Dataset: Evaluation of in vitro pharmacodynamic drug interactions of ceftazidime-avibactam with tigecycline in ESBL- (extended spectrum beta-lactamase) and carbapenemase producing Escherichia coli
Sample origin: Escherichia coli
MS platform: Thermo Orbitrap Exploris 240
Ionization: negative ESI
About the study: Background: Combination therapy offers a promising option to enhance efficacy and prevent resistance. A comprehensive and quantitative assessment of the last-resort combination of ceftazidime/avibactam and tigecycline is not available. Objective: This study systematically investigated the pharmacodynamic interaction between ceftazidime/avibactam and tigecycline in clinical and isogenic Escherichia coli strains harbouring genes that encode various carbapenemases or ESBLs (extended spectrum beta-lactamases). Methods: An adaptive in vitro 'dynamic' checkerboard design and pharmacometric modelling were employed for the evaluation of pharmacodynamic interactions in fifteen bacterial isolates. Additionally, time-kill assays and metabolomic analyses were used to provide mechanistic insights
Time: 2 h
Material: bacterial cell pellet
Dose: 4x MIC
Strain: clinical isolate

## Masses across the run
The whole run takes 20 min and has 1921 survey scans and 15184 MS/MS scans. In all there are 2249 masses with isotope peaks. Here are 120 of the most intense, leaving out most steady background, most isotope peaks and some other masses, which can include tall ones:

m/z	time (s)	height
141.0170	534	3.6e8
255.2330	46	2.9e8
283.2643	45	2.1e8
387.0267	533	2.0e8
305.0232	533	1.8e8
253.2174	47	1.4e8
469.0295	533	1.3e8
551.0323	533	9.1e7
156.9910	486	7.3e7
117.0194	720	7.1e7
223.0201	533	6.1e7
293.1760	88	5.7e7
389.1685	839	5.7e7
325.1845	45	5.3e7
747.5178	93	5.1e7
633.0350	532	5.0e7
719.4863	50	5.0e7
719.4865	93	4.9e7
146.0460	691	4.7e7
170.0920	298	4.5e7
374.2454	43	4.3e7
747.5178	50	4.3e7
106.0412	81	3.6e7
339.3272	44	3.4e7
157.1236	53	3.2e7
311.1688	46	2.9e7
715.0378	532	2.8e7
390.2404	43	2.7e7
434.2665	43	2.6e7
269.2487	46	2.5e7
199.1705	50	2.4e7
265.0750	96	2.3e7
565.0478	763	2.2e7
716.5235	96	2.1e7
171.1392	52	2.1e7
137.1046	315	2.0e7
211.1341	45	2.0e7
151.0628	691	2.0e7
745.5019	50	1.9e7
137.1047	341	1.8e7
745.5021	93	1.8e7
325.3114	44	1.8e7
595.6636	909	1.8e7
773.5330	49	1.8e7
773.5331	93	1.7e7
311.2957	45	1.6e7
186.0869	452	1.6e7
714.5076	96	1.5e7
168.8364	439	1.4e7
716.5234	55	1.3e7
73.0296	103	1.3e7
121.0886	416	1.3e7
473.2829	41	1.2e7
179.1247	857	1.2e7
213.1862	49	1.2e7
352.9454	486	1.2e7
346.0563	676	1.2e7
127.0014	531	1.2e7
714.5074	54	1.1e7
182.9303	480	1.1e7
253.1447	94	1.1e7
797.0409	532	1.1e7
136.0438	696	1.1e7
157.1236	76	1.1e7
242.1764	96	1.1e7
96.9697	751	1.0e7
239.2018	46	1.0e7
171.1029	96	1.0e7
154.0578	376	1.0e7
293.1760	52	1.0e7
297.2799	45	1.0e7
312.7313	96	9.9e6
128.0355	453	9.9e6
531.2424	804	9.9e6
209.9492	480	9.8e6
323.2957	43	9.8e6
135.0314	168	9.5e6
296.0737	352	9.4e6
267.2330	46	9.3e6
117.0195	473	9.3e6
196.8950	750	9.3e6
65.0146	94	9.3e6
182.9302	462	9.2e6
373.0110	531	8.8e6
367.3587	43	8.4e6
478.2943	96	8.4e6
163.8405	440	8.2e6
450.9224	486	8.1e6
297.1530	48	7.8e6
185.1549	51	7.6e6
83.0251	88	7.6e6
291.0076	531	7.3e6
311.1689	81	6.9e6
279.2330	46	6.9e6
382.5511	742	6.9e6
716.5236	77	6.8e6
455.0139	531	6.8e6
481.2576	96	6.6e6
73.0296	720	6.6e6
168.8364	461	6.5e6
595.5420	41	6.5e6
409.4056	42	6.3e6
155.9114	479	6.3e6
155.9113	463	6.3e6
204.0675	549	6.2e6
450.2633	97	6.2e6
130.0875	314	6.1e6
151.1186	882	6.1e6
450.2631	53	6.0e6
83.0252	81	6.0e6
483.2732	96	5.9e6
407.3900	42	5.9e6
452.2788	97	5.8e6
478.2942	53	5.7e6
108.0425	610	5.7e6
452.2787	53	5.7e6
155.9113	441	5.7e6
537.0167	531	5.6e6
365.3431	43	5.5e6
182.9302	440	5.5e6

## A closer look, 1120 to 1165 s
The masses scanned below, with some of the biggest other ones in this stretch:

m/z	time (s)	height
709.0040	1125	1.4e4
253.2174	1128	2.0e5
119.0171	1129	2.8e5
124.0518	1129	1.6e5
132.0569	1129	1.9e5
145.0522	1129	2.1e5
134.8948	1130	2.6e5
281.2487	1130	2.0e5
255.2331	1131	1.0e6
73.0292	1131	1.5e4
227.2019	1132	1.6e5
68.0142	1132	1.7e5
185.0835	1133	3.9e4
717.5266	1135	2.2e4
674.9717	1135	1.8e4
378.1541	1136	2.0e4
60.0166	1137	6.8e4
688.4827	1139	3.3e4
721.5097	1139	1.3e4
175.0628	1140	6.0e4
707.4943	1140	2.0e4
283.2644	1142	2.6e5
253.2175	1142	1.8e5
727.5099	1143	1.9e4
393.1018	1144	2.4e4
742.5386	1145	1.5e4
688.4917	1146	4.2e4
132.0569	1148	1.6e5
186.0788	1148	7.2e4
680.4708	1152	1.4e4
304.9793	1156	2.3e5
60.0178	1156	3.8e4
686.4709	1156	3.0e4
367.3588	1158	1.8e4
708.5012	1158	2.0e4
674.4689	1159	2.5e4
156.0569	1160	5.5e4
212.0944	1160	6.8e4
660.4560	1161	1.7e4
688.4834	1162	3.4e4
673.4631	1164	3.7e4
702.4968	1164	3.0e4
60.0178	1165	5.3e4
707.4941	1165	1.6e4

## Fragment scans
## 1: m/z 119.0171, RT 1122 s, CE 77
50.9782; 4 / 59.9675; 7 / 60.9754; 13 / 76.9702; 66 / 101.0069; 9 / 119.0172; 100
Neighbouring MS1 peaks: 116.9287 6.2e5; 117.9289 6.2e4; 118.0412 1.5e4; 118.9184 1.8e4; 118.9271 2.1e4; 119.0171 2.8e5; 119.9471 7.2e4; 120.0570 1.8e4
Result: Ion formula probably C4H7O2S-. Likely class: Sulfonyls.
Annotated peaks:
  m/z 60.9754 CHOS-
  m/z 76.9702 CHO2S-
  m/z 101.0069 C4H5OS-
  m/z 119.0172 C4H7O2S- precursor

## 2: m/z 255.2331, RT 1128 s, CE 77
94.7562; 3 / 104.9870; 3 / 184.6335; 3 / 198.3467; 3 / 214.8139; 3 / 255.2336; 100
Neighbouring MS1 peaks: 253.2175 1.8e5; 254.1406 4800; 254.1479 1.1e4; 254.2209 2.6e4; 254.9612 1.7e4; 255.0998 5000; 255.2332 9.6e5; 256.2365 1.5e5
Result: Composition C16H31O2-; not identified further. A better scan would help confirm this.

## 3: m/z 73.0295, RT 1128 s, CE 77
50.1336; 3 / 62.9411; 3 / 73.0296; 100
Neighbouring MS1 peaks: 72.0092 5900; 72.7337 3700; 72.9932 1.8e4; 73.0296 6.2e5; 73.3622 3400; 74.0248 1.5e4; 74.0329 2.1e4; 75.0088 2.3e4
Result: Composition C3H5O2-; not identified further. A better scan would help confirm this.

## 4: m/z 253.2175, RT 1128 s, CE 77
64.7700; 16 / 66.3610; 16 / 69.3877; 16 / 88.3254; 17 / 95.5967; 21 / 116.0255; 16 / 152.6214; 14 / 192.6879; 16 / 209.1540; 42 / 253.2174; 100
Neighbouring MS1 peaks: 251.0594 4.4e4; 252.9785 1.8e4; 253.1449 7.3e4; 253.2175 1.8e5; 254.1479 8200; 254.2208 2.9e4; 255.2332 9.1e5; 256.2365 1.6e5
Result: Composition C16H29O2-; not identified further. A better scan would help confirm this.

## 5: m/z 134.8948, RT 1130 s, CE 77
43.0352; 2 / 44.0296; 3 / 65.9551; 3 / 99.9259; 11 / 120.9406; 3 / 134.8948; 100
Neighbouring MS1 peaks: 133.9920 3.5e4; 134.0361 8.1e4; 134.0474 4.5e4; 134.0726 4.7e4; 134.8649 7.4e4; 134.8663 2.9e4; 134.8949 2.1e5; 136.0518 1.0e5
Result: Reads as inorganic or metal-containing ion. A better scan would help confirm this.

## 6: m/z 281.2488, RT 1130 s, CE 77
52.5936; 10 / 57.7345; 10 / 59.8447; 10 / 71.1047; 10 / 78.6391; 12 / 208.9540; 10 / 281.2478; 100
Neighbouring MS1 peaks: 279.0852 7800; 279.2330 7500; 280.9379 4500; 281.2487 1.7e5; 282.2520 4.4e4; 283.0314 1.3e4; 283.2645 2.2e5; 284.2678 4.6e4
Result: Composition C18H33O2-; not identified further. A better scan would help confirm this.

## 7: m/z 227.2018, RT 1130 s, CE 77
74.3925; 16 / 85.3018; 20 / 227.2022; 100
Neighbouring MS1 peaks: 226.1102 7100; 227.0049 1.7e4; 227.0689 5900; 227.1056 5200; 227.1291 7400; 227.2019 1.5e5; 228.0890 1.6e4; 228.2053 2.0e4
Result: Composition C14H27O2-; not identified further. A better scan would help confirm this.

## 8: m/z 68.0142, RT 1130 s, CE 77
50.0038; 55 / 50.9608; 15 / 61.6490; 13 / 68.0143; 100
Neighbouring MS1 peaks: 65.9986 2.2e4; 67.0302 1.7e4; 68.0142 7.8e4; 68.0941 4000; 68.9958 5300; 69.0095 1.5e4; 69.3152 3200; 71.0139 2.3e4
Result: C3H2NO-; most likely C3H3NO as [M-H]-. No structure assigned. A better scan would help confirm this.
Annotated peaks:
  m/z 50.0038 C3N-
  m/z 68.0143 C3H2NO- precursor

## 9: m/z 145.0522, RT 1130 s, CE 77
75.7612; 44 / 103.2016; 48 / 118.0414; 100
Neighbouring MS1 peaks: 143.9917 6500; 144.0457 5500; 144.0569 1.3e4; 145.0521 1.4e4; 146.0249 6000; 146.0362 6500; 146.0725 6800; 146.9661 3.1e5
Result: C7H5N4-; most likely C7H6N4 as [M-H]-. No structure assigned. A better scan would help confirm this.
Annotated peaks:
  m/z 118.0414 C6H4N3-

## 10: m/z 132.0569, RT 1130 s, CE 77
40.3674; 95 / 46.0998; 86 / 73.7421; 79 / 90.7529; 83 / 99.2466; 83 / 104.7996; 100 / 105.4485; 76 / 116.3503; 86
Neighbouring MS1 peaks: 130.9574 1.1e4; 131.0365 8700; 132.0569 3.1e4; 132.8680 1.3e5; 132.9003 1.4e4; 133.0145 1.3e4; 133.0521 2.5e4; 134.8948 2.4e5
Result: Composition C7H6N3-; not identified further. A better scan would help confirm this. Some main peaks are unassigned, so the spectrum may be mixed.

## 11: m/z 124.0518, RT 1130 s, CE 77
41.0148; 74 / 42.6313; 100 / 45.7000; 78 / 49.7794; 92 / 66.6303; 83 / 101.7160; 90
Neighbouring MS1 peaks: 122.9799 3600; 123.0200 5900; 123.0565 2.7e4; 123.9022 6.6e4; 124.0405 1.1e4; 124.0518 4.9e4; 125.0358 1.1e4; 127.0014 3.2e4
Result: Composition C5H6N3O-; not identified further. A better scan would help confirm this. The spectrum may be mixed.

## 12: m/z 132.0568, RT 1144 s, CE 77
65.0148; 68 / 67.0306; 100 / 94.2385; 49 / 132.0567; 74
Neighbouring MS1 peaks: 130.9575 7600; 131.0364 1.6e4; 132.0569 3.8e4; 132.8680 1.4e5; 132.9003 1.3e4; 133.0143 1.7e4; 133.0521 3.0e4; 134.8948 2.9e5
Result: C7H6N3-; most likely C7H7N3 as [M-H]-. No structure assigned.
Annotated peaks:
  m/z 65.0148 C3HN2-
  m/z 67.0306 C3H3N2-
  m/z 132.0567 C7H6N3- precursor

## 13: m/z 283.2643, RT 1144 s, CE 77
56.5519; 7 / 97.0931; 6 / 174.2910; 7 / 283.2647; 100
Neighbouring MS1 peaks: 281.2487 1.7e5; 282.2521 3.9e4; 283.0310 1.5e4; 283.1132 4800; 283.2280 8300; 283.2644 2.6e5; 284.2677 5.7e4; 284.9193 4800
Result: Composition C18H35O2-; not identified further. A better scan would help confirm this.

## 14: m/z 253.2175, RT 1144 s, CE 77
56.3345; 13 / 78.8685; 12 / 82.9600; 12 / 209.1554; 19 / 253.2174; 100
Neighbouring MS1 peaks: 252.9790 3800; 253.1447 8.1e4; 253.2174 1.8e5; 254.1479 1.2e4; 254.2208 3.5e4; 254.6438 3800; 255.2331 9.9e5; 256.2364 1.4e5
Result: Composition C16H29O2-; not identified further. A better scan would help confirm this.

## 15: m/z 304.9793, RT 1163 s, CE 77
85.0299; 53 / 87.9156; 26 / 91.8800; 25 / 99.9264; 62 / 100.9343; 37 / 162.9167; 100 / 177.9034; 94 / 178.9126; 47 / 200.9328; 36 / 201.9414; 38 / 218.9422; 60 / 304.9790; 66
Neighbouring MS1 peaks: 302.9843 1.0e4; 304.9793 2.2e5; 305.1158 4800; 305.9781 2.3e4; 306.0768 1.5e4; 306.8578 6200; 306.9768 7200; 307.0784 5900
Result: Reads as inorganic or metal-containing ion.

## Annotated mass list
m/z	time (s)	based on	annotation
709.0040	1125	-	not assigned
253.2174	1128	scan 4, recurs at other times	probably C16H29O2- (perhaps background, or a peak's tail)
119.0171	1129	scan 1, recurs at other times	tentatively C4H7O2S- (perhaps background, or a peak's tail)
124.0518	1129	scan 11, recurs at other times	probably C5H6N3O- (the spectrum may be mixed) (perhaps background, or a peak's tail)
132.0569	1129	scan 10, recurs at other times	probably C7H6N3- (the spectrum may be mixed) (perhaps background, or a peak's tail)
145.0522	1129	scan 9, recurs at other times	probably C7H6N4 [M-H]- (perhaps background, or a peak's tail)
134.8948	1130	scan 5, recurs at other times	probably an inorganic or metal-containing ion (perhaps background, or a peak's tail)
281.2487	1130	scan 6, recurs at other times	probably C18H33O2- (perhaps background, or a peak's tail)
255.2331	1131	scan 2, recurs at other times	probably C16H31O2- (perhaps background, or a peak's tail)
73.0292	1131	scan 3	probably C3H5O2-
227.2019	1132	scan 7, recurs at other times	probably C14H27O2- (perhaps background, or a peak's tail)
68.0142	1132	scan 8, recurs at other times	probably C3H3NO [M-H]- (perhaps background, or a peak's tail)
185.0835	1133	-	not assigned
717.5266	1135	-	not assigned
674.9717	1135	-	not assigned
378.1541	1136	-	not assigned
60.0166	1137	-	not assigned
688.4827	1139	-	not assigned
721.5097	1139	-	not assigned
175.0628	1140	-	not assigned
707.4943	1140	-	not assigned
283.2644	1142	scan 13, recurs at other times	probably C18H35O2- (perhaps background, or a peak's tail)
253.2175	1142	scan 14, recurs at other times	probably C16H29O2- (perhaps background, or a peak's tail)
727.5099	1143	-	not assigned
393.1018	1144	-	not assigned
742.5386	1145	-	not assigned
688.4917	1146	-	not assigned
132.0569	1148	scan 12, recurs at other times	probably C7H7N3 [M-H]- (perhaps background, or a peak's tail)
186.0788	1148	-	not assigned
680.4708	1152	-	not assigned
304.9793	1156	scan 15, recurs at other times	probably an inorganic or metal-containing ion (perhaps background, or a peak's tail)
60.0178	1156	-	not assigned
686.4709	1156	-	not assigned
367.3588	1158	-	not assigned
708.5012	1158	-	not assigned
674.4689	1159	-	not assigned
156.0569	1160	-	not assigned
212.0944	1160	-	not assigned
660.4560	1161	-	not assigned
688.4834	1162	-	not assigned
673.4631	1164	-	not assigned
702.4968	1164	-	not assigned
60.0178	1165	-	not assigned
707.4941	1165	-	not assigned